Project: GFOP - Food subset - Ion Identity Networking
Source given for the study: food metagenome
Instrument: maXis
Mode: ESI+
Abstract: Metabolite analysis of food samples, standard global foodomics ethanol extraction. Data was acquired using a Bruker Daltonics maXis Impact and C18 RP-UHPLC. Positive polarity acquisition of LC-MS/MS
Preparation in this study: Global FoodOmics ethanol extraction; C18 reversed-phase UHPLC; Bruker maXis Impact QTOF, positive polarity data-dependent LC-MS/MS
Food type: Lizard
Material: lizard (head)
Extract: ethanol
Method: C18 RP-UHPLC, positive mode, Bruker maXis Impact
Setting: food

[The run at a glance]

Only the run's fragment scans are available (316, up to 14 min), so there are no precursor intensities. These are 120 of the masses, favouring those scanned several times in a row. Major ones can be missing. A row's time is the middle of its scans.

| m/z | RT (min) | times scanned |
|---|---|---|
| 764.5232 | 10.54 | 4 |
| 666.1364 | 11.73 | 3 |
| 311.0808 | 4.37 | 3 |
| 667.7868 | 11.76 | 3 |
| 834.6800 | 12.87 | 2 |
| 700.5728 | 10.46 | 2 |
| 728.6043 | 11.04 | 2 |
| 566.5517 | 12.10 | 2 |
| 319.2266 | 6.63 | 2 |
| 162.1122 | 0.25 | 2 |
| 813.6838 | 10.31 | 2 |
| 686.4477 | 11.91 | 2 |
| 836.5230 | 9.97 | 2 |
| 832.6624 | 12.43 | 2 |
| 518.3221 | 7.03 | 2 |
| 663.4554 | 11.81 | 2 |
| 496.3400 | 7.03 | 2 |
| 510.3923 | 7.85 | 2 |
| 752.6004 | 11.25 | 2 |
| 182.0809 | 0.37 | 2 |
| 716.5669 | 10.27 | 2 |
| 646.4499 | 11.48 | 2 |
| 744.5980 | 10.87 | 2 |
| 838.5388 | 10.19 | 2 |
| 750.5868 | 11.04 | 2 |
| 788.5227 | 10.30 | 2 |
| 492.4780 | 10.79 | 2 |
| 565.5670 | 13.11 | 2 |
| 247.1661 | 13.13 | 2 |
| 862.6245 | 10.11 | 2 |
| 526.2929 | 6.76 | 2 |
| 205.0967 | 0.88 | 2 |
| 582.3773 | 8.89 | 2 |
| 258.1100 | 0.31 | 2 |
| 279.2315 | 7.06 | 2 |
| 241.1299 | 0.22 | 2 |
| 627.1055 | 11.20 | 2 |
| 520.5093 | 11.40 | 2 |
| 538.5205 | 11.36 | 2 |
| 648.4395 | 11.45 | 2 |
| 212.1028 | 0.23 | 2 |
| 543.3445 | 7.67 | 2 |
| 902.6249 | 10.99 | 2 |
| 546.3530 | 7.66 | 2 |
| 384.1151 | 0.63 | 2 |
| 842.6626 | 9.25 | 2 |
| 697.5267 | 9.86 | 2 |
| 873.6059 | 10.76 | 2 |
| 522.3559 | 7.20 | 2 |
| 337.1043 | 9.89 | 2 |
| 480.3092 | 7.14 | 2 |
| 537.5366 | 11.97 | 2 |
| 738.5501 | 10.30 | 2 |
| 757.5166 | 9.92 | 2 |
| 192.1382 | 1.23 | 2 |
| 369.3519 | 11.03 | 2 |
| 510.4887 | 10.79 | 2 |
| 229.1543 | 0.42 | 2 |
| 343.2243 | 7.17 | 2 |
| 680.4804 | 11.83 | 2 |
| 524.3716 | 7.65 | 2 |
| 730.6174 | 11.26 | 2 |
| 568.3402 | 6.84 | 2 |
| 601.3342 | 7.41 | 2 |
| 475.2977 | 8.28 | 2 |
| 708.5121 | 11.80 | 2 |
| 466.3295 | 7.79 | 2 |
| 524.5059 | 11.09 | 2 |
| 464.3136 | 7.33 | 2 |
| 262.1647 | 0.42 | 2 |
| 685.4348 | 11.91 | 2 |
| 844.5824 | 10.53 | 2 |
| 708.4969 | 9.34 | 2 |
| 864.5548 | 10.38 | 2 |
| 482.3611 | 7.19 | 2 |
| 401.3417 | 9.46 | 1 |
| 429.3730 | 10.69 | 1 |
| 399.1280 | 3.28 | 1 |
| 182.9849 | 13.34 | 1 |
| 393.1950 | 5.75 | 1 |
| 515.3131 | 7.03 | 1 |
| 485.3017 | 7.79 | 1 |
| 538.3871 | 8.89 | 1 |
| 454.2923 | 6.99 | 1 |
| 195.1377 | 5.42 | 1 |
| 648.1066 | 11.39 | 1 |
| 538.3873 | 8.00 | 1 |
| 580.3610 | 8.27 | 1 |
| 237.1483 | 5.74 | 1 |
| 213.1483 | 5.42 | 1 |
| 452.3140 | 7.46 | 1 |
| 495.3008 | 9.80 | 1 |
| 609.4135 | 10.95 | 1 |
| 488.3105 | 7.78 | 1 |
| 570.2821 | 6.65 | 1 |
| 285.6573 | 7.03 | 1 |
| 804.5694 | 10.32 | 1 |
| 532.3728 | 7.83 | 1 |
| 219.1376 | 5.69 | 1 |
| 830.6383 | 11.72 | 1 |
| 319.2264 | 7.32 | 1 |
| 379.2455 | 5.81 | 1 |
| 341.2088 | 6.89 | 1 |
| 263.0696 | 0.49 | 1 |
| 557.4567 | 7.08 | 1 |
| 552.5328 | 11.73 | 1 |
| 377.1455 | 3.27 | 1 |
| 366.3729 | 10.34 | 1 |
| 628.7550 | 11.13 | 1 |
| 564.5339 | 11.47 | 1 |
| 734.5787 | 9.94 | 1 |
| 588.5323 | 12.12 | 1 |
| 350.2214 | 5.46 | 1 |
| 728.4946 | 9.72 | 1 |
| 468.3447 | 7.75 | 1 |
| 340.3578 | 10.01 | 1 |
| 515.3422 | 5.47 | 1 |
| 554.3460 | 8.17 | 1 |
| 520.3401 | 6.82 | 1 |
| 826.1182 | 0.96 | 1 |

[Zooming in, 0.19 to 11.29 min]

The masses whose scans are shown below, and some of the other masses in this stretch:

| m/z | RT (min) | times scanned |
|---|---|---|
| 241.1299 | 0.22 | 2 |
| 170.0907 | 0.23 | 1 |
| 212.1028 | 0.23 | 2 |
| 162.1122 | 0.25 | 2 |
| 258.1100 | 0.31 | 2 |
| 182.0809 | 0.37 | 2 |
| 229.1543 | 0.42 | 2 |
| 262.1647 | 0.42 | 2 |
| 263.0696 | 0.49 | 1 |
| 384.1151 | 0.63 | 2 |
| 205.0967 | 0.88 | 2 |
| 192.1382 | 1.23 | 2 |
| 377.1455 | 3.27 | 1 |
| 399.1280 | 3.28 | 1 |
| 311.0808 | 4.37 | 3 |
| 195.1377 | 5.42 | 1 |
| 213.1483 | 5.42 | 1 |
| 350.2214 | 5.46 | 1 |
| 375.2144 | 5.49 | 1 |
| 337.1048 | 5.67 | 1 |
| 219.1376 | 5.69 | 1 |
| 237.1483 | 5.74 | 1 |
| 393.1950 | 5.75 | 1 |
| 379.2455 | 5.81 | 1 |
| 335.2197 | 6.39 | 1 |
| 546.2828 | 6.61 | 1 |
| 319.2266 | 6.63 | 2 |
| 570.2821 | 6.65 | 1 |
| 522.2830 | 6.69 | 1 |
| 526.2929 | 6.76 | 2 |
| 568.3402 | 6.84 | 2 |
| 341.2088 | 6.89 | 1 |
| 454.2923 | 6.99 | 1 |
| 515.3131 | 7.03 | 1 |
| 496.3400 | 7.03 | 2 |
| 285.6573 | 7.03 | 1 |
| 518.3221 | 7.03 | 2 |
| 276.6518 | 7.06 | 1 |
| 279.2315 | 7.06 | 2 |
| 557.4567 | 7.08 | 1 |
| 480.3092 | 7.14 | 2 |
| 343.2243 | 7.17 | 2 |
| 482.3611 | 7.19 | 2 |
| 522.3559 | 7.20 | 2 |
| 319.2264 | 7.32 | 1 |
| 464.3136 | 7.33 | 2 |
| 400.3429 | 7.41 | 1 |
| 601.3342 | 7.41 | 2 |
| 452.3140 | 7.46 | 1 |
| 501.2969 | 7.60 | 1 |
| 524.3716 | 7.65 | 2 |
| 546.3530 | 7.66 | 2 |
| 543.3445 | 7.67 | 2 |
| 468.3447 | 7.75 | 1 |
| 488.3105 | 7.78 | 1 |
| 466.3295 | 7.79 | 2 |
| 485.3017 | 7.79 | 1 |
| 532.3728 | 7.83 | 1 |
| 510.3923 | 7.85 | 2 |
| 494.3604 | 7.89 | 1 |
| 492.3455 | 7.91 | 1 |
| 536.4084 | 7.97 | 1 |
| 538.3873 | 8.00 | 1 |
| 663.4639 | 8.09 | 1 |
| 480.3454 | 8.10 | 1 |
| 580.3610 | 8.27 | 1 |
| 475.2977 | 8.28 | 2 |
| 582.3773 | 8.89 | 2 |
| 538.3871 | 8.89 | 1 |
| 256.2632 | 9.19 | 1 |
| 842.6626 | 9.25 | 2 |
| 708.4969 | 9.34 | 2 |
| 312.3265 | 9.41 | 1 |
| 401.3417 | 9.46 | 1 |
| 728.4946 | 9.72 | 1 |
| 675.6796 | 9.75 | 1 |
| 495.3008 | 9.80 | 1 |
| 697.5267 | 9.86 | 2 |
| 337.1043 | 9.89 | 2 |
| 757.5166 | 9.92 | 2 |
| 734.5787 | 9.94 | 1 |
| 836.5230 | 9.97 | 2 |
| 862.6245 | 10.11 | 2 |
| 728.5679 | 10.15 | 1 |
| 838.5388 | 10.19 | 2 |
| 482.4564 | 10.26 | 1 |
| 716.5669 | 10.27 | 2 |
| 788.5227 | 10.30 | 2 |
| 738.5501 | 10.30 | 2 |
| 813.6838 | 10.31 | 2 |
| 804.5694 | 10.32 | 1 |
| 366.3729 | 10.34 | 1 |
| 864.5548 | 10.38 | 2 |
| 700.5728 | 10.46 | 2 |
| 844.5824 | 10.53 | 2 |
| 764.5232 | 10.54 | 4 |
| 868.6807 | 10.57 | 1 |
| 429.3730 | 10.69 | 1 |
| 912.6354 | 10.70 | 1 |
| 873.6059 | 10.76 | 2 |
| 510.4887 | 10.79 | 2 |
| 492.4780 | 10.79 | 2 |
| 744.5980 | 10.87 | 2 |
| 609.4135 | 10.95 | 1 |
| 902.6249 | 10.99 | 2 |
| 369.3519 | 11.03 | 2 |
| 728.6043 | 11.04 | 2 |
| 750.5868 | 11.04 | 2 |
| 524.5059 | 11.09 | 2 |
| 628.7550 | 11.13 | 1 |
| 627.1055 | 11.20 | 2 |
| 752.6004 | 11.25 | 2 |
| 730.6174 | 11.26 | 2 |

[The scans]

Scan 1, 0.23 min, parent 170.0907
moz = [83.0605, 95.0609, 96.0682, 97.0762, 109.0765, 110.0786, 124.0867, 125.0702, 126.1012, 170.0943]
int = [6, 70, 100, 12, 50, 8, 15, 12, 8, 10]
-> Neutral losses: CH3NO to 125.0702. Fragments with one fitting formula: 124.0867 C6H10N3+, 97.0762 C5H9N2+, 83.0605 C4H7N2+. No confident formula. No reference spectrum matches.

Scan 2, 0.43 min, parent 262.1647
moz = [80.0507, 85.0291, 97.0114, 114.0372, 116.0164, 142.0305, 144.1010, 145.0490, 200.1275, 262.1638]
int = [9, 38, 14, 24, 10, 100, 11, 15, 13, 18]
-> Composition C12H24NO5+; not identified further. A better scan would help confirm this. Some main peaks are unassigned, so the spectrum may be mixed.

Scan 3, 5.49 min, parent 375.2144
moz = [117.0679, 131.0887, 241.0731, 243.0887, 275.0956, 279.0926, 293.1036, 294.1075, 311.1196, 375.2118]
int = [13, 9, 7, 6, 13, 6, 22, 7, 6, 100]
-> Likely formula C20H32O5 ([M+Na]+, ion C20H32NaO5+).

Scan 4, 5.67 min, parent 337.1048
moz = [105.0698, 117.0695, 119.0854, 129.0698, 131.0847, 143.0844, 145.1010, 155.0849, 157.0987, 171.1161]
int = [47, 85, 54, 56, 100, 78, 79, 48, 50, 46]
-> Tentative composition C18H18NaO5+. The call may need more than this one scan.
Peak formulas, by exact mass:
171.1161 C13H15+
155.0849 C12H11+
145.1010 C11H13+
131.0847 C10H11+
129.0698 C10H9+
119.0854 C9H11+
117.0695 C9H9+
105.0698 C8H9+

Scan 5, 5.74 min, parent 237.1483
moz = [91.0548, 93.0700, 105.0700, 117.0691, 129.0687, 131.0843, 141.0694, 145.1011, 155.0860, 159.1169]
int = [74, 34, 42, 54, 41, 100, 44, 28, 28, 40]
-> Composition C14H21O3+; not identified further.
Peak formulas, by exact mass:
159.1169 C12H15+
155.0860 C12H11+
145.1011 C11H13+
141.0694 C11H9+
117.0691 C9H9+
105.0700 C8H9+
93.0700 C7H9+
91.0548 C7H7+

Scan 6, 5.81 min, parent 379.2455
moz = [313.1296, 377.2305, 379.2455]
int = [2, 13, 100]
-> Tentative composition C20H36NaO5+. A better scan would help confirm this.

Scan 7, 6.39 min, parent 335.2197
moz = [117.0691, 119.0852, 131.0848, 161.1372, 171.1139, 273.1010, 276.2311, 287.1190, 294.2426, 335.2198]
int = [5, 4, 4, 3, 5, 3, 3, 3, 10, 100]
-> Tentative composition C20H31O4+. A better scan would help confirm this.

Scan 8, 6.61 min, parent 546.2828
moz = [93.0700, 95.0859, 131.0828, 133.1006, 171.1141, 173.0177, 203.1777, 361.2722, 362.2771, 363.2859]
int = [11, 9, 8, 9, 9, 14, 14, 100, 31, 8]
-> Composition C26H45NO9P+; not identified further. Likely class: Glycerophospholipids. A better scan would help confirm this.
Peak formulas, by exact mass:
361.2722 C23H37O3+
133.1006 C10H13+
95.0859 C7H11+
93.0700 C7H9+

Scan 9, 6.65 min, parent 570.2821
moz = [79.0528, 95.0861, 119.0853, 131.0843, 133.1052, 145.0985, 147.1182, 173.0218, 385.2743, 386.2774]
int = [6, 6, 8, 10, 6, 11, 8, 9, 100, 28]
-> Composition C28H45NO9P+; not identified further. Likely class: Glycerophospholipids. A better scan would help confirm this.
Peak formulas, by exact mass:
385.2743 C25H37O3+
119.0853 C9H11+
95.0861 C7H11+

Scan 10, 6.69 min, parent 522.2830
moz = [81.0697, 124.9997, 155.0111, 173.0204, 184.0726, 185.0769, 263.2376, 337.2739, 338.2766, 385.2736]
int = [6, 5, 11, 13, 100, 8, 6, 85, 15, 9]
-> Tentatively the lipid LPS 18:2 (C24H44NO9P, [M+H]+).
Peak formulas, by exact mass:
337.2739 C21H37O3+
263.2376 C18H31O+
184.0726 C5H15NO4P+
173.0204 C3H10O6P+
155.0111 C3H8O5P+
124.9997 C2H6O4P+
81.0697 C6H9+

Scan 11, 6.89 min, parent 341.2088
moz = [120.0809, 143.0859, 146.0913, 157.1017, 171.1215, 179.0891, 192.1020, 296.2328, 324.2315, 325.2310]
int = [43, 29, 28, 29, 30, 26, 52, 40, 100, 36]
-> Fragments with one fitting formula: 157.1017 C12H13+, 143.0859 C11H11+, 120.0809 C8H10N+. Commonly read as 120.0809 (phenylalanine immonium), though other structures fit. No confident formula. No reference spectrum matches.

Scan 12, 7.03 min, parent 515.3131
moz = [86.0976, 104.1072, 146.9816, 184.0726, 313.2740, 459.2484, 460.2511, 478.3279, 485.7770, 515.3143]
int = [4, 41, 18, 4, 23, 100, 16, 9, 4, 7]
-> Neutral losses: C4H8 to 459.2484. Fragments with one fitting formula: 104.1072 C5H14NO+. Commonly read as 104.1072 (choline), though other structures fit. No confident formula. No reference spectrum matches.

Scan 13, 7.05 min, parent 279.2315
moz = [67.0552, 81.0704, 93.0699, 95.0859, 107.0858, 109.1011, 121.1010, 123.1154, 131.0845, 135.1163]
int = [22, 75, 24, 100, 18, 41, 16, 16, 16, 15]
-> Probably FA 18:3, C18H30O2, as [M+H]+.
Peak formulas, by exact mass:
135.1163 C10H15+
131.0845 C10H11+
121.1010 C9H13+
109.1011 C8H13+
107.0858 C8H11+
95.0859 C7H11+
93.0699 C7H9+
81.0704 C6H9+

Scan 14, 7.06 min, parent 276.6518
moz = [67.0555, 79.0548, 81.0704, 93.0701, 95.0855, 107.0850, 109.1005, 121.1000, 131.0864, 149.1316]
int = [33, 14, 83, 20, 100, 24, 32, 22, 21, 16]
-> Likely inorganic or metal-containing ion. A better scan would help confirm this.

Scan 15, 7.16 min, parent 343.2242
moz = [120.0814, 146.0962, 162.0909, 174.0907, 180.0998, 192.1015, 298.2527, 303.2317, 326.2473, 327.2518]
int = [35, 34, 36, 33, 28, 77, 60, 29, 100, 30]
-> Fragments with one fitting formula: 120.0814 C8H10N+. Commonly read as 120.0814 (phenylalanine immonium), though other structures fit. No confident formula. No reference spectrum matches.

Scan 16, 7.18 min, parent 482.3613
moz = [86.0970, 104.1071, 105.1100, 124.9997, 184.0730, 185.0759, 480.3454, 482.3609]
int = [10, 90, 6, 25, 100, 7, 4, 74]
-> Probably LPC O-16:0, C24H52NO6P, as [M+H]+.
Peak formulas, by exact mass:
482.3609 C24H53NO6P+ precursor
184.0730 C5H15NO4P+
124.9997 C2H6O4P+
104.1071 C5H14NO+
86.0970 C5H12N+

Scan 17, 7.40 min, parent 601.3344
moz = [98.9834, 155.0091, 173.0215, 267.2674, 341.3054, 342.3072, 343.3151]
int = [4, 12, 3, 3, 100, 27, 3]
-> Probably LPI 18:0, C27H53O12P, as [M+H]+.
Peak formulas, by exact mass:
341.3054 C21H41O3+

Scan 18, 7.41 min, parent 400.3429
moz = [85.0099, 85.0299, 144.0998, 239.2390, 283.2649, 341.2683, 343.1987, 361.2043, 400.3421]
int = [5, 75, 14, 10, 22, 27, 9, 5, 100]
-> Composition C23H46NO4+; not identified further. A better scan would help confirm this.

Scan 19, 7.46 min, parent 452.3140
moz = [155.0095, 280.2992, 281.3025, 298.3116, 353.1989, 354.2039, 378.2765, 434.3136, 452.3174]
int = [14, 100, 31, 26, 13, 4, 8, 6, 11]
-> Tentatively the lipid LPE O-17:1 (C22H46NO6P, [M+H]+).
Peak formulas, by exact mass:
452.3174 C22H47NO6P+ precursor
378.2765 C19H41NO4P+
298.3116 C19H40NO+
280.2992 C19H38N+
155.0095 C3H8O5P+

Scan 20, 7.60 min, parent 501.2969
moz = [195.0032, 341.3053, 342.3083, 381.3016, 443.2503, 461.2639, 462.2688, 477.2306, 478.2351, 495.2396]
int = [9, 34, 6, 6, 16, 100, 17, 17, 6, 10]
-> Tentative composition C24H47NaO7P+. This ion alone may not settle the call.
Peak formulas, by exact mass:
443.2503 C21H41NaO6P+
381.3016 C23H41O4+
341.3053 C21H41O3+
195.0032 C3H9NaO6P+

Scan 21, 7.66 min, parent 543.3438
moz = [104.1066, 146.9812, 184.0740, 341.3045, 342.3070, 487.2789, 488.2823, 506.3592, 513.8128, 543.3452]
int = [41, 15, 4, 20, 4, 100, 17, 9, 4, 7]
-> Tentatively the lipid LPS 18:0 (C24H48NO9P, [M+NH4]+). This ion alone may not settle the call.
Peak formulas, by exact mass:
543.3452 C24H52N2O9P+ precursor
487.2789 C20H44N2O9P+
341.3045 C21H41O3+
104.1066 C5H14NO+

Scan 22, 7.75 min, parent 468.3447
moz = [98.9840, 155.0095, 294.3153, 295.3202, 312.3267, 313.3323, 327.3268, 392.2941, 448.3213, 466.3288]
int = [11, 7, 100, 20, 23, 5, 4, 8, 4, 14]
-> Probably LPE O-18:0, C23H50NO6P, as [M+H]+.
Peak formulas, by exact mass:
392.2941 C20H43NO4P+
312.3267 C20H42NO+
294.3153 C20H40N+
155.0095 C3H8O5P+
98.9840 H4O4P+

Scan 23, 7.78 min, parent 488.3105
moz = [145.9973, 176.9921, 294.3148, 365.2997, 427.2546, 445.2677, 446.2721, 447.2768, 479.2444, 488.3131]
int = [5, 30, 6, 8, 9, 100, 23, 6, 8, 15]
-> Tentatively the lipid LPE O-18:1 (C23H48NO6P, [M+Na]+). A better scan would help confirm this.
Peak formulas, by exact mass:
488.3131 C23H48NNaO6P+ precursor
445.2677 C21H43NaO6P+
294.3148 C20H40N+
176.9921 C3H7NaO5P+
145.9973 C2H6NNaO3P+

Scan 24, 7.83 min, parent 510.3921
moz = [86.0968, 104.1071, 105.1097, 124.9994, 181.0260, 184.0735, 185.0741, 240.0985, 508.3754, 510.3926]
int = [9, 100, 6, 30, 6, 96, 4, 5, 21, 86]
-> Lipid LPC O-18:0 (C26H56NO6P, [M+H]+), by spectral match. The spectrum gives chain length, not branching or attachment site. Compound class: ether lysophosphatidylcholine.
Peak formulas, by exact mass:
510.3926 C26H57NO6P+ precursor
184.0735 C5H15NO4P+
124.9994 C2H6O4P+
104.1071 C5H14NO+
86.0968 C5H12N+

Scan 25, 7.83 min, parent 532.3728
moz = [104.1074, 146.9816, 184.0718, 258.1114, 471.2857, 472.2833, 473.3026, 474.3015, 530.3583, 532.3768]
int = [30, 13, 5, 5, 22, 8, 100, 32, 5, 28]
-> Appears at about the same time as scan 24, and the two masses fit one molecule, C26H56NO6P, as [M+H]+ there and [M+Na]+ here. The ion is then C26H56NNaO6P+.

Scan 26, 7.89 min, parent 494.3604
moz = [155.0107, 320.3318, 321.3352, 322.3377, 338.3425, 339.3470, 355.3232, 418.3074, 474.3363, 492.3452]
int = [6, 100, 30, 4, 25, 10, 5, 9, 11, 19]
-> Probably LPE O-20:1, C25H52NO6P, as [M+H]+.
Peak formulas, by exact mass:
418.3074 C22H45NO4P+
338.3425 C22H44NO+
320.3318 C22H42N+
155.0107 C3H8O5P+

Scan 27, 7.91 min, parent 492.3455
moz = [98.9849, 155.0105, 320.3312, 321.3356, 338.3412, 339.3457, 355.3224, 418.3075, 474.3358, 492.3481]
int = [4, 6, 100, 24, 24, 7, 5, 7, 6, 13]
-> Probably LPE O-20:2, C25H50NO6P, as [M+H]+.
Peak formulas, by exact mass:
492.3481 C25H51NO6P+ precursor
474.3358 C25H49NO5P+
418.3075 C22H45NO4P+
338.3412 C22H44NO+
320.3312 C22H42N+
155.0105 C3H8O5P+

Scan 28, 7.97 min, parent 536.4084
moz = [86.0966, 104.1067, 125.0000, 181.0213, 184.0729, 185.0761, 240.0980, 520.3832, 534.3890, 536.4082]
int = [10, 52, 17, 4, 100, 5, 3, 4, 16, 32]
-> Tentatively the lipid LPC O-20:1 (C28H58NO6P, [M+H]+).
Peak formulas, by exact mass:
536.4082 C28H59NO6P+ precursor
184.0729 C5H15NO4P+
125.0000 C2H6O4P+
104.1067 C5H14NO+
86.0966 C5H12N+

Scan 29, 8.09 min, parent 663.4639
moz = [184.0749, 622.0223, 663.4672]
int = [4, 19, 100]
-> Tentative composition C33H68NaO11+. This ion alone may not settle the call.

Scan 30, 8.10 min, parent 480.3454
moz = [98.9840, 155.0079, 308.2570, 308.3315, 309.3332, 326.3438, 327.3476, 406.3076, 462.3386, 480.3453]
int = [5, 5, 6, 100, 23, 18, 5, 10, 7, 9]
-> Probably LPE O-19:1, C24H50NO6P, as [M+H]+.
Peak formulas, by exact mass:
480.3453 C24H51NO6P+ precursor
406.3076 C21H45NO4P+
308.3315 C21H42N+
98.9840 H4O4P+

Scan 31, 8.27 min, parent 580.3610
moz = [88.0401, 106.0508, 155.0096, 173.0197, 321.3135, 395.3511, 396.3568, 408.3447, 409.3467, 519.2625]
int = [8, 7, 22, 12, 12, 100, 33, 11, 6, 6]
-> Tentatively the lipid LPS 22:1 (C28H54NO9P, [M+H]+).
Peak formulas, by exact mass:
408.3447 C25H46NO3+
395.3511 C25H47O3+
321.3135 C22H41O+
155.0096 C3H8O5P+
88.0401 C3H6NO2+

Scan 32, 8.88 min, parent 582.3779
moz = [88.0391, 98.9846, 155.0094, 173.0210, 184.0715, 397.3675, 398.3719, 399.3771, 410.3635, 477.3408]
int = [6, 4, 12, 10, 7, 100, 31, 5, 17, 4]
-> Tentatively the lipid LPS 22:0 (C28H56NO9P, [M+H]+).
Peak formulas, by exact mass:
410.3635 C25H48NO3+
397.3675 C25H49O3+
173.0210 C3H10O6P+
155.0094 C3H8O5P+
98.9846 H4O4P+
88.0391 C3H6NO2+

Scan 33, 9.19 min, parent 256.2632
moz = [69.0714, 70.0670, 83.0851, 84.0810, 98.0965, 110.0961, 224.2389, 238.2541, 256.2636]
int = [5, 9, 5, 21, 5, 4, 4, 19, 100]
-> Composition C16H34NO+; not identified further. A better scan would help confirm this.

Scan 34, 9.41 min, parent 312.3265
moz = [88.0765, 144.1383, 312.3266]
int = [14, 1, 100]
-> Likely formula C20H41NO ([M+H]+, ion C20H42NO+).
Peak formulas, by exact mass:
312.3266 C20H42NO+ precursor
144.1383 C8H18NO+
88.0765 C4H10NO+

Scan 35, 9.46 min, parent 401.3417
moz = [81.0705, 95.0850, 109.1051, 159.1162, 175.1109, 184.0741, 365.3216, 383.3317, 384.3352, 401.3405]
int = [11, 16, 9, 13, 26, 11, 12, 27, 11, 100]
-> Neutral losses: H2O to 383.3317, 2 H2O to 365.3216. Tentative formulas, best first: C27H45O2+, score 0.95. Under C27H45O2+: fragments: 383.3317 C27H43O+, 365.3216 C27H41+, 175.1109 C12H15O+, 159.1162 C12H15+, 95.0850 C7H11+, 81.0705 C6H9+. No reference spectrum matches.

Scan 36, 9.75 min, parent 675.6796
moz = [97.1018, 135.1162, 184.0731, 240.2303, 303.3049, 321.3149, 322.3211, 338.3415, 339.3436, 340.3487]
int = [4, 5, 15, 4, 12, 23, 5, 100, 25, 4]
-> Tentative composition C44H87N2O2+.
Peak formulas, by exact mass:
338.3415 C22H44NO+
321.3149 C22H41O+
303.3049 C22H39+
135.1162 C10H15+

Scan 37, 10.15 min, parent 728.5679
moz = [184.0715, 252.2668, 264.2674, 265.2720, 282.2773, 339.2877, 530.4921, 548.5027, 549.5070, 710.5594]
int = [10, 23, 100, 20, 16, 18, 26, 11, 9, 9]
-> Tentatively the lipid HexCer 35:2;O3 (C41H77NO9, [M+H]+).
Peak formulas, by exact mass:
710.5594 C41H76NO8+
548.5027 C35H66NO3+
530.4921 C35H64NO2+
339.2877 C21H39O3+
282.2773 C18H36NO+
264.2674 C18H34N+

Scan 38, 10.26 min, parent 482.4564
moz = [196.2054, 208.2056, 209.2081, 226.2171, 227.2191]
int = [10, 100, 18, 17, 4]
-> Probably Cer 30:1;O2, C30H59NO3, as [M+H]+.
Peak formulas, by exact mass:
226.2171 C14H28NO+
208.2056 C14H26N+
196.2054 C13H26N+

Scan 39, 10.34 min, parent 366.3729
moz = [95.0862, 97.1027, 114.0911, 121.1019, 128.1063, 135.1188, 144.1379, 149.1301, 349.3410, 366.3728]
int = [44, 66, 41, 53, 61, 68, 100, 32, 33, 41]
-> Probably FA 24:1 amide, C24H47NO, as [M+H]+.
Peak formulas, by exact mass:
366.3728 C24H48NO+ precursor
144.1379 C8H18NO+
128.1063 C7H14NO+
121.1019 C9H13+
114.0911 C6H12NO+
95.0862 C7H11+

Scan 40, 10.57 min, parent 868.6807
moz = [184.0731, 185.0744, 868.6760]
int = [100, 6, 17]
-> Likely formula C50H94NO8P ([M+H]+, ion C50H95NO8P+). Likely class: Glycerophospholipids.
Peak formulas, by exact mass:
868.6760 C50H95NO8P+ precursor
184.0731 C5H15NO4P+

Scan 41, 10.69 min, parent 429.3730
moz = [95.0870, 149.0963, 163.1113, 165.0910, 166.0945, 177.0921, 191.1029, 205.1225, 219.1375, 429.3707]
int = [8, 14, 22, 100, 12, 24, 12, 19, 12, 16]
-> Composition C29H49O2+; not identified further. Likely class: Prenol lipids. A better scan would help confirm this.
Peak formulas, by exact mass:
429.3707 C29H49O2+ precursor
219.1375 C14H19O2+
205.1225 C13H17O2+
165.0910 C10H13O2+
163.1113 C11H15O+
149.0963 C10H13O+

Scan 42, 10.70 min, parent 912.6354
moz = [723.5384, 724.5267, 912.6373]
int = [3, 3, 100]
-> Composition C48H91NNaO13+; not identified further. This ion alone may not settle the call.

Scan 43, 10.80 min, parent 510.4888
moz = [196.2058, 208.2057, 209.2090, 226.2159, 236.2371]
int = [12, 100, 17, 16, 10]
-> Probably Cer 32:1;O2, C32H63NO3, as [M+H]+.
Peak formulas, by exact mass:
236.2371 C16H30N+
226.2159 C14H28NO+
208.2057 C14H26N+
196.2058 C13H26N+

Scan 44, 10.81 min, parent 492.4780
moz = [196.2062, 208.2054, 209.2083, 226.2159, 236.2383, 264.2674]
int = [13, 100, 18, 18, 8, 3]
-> Comes out with scan 43, and together they fit one molecule, C32H63NO3, as [M+H]+ there and [M+H-H2O]+ here. Probably Cer 32:1;O2, C32H63NO3, as [M+H-H2O]+.
Peak formulas, by exact mass:
236.2383 C16H30N+
226.2159 C14H28NO+
208.2054 C14H26N+
196.2062 C13H26N+

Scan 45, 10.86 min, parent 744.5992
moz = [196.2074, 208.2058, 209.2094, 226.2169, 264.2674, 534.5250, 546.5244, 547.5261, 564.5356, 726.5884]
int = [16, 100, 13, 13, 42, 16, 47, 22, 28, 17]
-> Probably HexCer 36:1;O3, C42H81NO9, as [M+H]+.
Peak formulas, by exact mass:
726.5884 C42H80NO8+
564.5356 C36H70NO3+
546.5244 C36H68NO2+
534.5250 C35H68NO2+
264.2674 C18H34N+
226.2169 C14H28NO+
208.2058 C14H26N+

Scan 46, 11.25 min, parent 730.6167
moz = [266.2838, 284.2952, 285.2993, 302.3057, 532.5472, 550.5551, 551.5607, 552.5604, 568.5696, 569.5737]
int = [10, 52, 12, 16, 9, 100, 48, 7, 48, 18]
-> Probably HexCer 36:0;O2, C42H83NO8, as [M+H]+.
Peak formulas, by exact mass:
550.5551 C36H72NO2+
532.5472 C36H70NO+
302.3057 C18H40NO2+
284.2952 C18H38NO+
266.2838 C18H36N+

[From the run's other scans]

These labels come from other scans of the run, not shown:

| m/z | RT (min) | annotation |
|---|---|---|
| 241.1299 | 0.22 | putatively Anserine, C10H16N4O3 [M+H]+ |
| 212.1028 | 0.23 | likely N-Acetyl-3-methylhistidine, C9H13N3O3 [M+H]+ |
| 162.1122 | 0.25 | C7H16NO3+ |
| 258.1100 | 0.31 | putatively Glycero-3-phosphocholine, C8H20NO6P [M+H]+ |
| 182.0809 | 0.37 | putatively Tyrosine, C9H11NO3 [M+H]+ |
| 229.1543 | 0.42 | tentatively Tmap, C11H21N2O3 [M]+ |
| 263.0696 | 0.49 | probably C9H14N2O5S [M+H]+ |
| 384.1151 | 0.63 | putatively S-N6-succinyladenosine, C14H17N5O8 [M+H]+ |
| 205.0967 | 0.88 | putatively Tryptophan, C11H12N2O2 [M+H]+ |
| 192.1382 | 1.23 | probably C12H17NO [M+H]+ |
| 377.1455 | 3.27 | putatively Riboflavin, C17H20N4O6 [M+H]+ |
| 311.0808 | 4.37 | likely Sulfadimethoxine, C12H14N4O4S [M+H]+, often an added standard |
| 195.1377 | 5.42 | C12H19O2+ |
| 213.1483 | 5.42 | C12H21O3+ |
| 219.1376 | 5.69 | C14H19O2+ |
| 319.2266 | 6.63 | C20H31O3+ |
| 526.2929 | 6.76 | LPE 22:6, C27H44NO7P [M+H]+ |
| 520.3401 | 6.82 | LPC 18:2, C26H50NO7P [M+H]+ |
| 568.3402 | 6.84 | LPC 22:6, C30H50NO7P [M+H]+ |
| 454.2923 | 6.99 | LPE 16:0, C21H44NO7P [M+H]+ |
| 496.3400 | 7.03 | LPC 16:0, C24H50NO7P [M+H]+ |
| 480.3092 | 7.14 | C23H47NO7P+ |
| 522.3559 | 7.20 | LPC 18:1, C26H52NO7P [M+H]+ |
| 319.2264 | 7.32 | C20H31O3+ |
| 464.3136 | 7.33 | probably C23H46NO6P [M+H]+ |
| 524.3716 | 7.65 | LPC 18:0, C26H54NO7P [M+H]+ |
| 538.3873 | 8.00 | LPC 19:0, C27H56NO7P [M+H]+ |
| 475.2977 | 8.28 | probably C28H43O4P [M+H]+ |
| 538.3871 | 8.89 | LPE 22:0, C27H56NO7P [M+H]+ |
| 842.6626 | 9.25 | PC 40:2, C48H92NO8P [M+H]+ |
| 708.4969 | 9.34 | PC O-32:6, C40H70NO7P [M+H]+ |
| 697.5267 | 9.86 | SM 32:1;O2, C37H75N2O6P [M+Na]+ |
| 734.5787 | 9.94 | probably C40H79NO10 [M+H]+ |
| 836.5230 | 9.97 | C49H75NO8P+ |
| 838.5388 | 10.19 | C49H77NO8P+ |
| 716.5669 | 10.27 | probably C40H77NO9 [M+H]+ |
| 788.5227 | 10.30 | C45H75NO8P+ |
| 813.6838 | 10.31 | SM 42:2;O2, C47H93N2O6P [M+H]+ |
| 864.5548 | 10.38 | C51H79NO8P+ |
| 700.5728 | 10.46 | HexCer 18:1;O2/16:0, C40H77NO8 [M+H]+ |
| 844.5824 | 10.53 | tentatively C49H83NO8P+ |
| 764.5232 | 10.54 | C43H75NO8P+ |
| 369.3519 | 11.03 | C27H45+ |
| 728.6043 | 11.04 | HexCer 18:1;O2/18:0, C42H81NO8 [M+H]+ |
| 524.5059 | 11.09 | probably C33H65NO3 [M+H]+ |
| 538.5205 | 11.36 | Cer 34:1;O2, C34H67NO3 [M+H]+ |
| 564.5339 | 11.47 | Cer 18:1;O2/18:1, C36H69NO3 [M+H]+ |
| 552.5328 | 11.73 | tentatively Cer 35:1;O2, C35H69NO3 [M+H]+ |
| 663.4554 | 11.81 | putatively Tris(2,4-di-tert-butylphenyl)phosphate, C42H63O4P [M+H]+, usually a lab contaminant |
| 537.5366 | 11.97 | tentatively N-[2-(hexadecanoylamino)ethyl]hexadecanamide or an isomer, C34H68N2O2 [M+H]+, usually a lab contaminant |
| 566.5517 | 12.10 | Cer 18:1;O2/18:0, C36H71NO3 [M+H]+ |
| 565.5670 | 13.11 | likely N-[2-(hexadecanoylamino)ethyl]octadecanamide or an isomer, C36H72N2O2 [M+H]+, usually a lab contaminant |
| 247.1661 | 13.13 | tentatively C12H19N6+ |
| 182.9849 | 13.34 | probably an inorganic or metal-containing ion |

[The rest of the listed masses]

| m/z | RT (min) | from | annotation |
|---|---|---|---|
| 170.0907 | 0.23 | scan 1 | no label |
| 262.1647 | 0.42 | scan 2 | probably C12H24NO5+ (the spectrum may be mixed) |
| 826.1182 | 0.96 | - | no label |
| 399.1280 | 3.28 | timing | probably [M+Na]+ of the molecule that gives 377.1455 (putatively Riboflavin) |
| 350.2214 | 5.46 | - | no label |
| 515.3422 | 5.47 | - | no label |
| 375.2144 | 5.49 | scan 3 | probably C20H32O5 [M+Na]+ |
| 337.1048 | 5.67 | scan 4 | tentatively C18H18NaO5+ |
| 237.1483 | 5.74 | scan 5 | C14H21O3+ |
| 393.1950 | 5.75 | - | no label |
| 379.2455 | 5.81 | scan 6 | tentatively C20H36NaO5+ |
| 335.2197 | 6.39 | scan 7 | tentatively C20H31O4+ |
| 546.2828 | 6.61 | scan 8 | probably C26H45NO9P+ |
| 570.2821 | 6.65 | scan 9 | probably C28H45NO9P+ |
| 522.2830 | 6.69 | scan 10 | tentatively LPS 18:2, C24H44NO9P [M+H]+ |
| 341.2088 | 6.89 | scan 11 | no label |
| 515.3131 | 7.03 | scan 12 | no label |
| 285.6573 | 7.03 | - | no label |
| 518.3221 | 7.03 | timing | probably [M+Na]+ of the molecule that gives 496.3400 (LPC 16:0) |
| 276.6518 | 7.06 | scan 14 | probably an inorganic or metal-containing ion |
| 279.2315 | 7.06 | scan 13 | likely FA 18:3, C18H30O2 [M+H]+ |
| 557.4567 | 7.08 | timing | probably [2M+H]+ of the molecule that gives 279.2315 (likely FA 18:3) |
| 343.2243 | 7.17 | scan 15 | no label |
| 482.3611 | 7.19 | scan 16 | likely LPC O-16:0, C24H52NO6P [M+H]+ |
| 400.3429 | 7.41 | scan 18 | probably C23H46NO4+ |
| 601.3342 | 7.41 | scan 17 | likely LPI 18:0, C27H53O12P [M+H]+ |
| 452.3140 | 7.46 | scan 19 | tentatively LPE O-17:1, C22H46NO6P [M+H]+ |
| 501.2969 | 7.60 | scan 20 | tentatively C24H47NaO7P+ |
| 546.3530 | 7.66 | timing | probably [M+Na]+ of the molecule that gives 524.3716 (LPC 18:0) |
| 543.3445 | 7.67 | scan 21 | tentatively LPS 18:0, C24H48NO9P [M+NH4]+ |
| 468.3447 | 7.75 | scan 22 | likely LPE O-18:0, C23H50NO6P [M+H]+ |
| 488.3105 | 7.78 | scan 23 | tentatively LPE O-18:1, C23H48NO6P [M+Na]+ |
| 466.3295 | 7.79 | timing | probably [M+H]+ of the molecule that gives 488.3105 (tentatively LPE O-18:1) |
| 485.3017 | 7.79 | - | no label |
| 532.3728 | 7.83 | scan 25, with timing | probably [M+Na]+ of the molecule that gives 510.3923 (putatively LPC O-18:0) |
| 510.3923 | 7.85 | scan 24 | putatively LPC O-18:0, C26H56NO6P [M+H]+ |
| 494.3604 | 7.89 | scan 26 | likely LPE O-20:1, C25H52NO6P [M+H]+ |
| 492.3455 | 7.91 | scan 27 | likely LPE O-20:2, C25H50NO6P [M+H]+ |
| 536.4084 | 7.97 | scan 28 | tentatively LPC O-20:1, C28H58NO6P [M+H]+ |
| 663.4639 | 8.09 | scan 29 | tentatively C33H68NaO11+ |
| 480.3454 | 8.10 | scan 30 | likely LPE O-19:1, C24H50NO6P [M+H]+ |
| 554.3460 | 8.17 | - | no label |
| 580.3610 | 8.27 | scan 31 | tentatively LPS 22:1, C28H54NO9P [M+H]+ |
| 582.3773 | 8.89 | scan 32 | tentatively LPS 22:0, C28H56NO9P [M+H]+ |
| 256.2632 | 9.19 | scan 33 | probably C16H34NO+ |
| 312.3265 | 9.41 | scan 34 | probably C20H41NO [M+H]+ |
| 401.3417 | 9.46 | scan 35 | no label |
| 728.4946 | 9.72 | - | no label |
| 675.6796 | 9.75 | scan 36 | tentatively C44H87N2O2+ |
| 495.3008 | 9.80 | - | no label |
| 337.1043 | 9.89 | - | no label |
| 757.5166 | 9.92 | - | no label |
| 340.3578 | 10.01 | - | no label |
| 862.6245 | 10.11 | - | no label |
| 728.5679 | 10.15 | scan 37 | tentatively HexCer 35:2;O3, C41H77NO9 [M+H]+ |
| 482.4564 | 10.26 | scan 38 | likely Cer 30:1;O2, C30H59NO3 [M+H]+ |
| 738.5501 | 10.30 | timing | probably [M+Na]+ of the molecule that gives 716.5669 (C40H77NO9) |
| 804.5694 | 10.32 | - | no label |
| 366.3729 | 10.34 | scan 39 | likely FA 24:1 amide, C24H47NO [M+H]+, usually a lab contaminant |
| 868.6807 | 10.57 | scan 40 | probably C50H94NO8P [M+H]+ |
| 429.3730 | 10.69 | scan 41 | probably C29H49O2+ |
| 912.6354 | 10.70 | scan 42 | probably C48H91NNaO13+ |
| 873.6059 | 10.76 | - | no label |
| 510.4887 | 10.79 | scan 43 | likely Cer 32:1;O2, C32H63NO3 [M+H]+ |
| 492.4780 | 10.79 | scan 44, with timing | probably [M+H-H2O]+ of the molecule that gives 510.4887 (likely Cer 32:1;O2) |
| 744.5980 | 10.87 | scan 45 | likely HexCer 36:1;O3, C42H81NO9 [M+H]+ |
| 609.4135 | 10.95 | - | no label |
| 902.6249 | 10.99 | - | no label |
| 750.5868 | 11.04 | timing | probably [M+Na]+ of the molecule that gives 728.6043 (HexCer 18:1;O2/18:0) |
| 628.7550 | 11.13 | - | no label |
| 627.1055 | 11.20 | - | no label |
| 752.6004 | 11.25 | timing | probably [M+Na]+ of the molecule that gives 730.6174 (likely HexCer 36:0;O2) |
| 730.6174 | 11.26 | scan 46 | likely HexCer 36:0;O2, C42H83NO8 [M+H]+ |
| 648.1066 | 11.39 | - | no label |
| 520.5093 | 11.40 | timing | probably [M+H-H2O]+ of the molecule that gives 538.5205 (Cer 34:1;O2) |
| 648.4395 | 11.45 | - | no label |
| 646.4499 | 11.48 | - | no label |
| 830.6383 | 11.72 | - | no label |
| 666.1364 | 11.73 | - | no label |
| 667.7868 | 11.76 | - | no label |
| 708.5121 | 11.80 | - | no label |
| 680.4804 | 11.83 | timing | probably [M+NH4]+ of the molecule that gives 663.4554 (putatively Tris(2,4-di-tert-butylphenyl)phosphate), usually a lab contaminant |
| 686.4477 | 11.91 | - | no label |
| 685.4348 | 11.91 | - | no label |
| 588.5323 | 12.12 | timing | probably [M+Na]+ of the molecule that gives 566.5517 (Cer 18:1;O2/18:0) |
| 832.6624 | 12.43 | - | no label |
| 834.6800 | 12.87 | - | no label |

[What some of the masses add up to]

- At 3.27 min, 2 masses probably come from one molecule, putatively Riboflavin (C17H20N4O6): 377.1455 [M+H]+ and 399.1280 [M+Na]+.
- At 7.03 min, 2 masses probably come from one molecule, LPC 16:0 (C24H50NO7P): 496.3400 [M+H]+ and 518.3221 [M+Na]+.
- At 7.06 min, 2 masses probably come from one molecule, likely FA 18:3 (C18H30O2): 279.2315 [M+H]+ and 557.4567 [2M+H]+.
- At 7.65 min, 2 masses probably come from one molecule, LPC 18:0 (C26H54NO7P): 524.3716 [M+H]+ and 546.3530 [M+Na]+.
- At 7.78 min, 2 masses probably come from one molecule, tentatively LPE O-18:1 (C23H48NO6P): 488.3105 [M+Na]+ and 466.3295 [M+H]+.
- At 7.85 min, 2 masses probably come from one molecule, putatively LPC O-18:0 (C26H56NO6P): 510.3923 [M+H]+ and 532.3728 [M+Na]+.
- At 10.27 min, 2 masses probably come from one molecule, C40H77NO9: 716.5669 [M+H]+ and 738.5501 [M+Na]+.
- At 10.79 min, 2 masses probably come from one molecule, likely Cer 32:1;O2 (C32H63NO3): 510.4887 [M+H]+ and 492.4780 [M+H-H2O]+.
- At 11.04 min, 2 masses probably come from one molecule, HexCer 18:1;O2/18:0 (C42H81NO8): 728.6043 [M+H]+ and 750.5868 [M+Na]+.
- At 11.26 min, 2 masses probably come from one molecule, likely HexCer 36:0;O2 (C42H83NO8): 730.6174 [M+H]+ and 752.6004 [M+Na]+.
- At 11.36 min, 2 masses probably come from one molecule, Cer 34:1;O2 (C34H67NO3): 538.5205 [M+H]+ and 520.5093 [M+H-H2O]+.
- At 11.81 min, 2 masses probably come from one molecule, putatively Tris(2,4-di-tert-butylphenyl)phosphate (C42H63O4P), usually a lab contaminant: 663.4554 [M+H]+ and 680.4804 [M+NH4]+.
- At 12.10 min, 2 masses probably come from one molecule, Cer 18:1;O2/18:0 (C36H71NO3): 566.5517 [M+H]+ and 588.5323 [M+Na]+.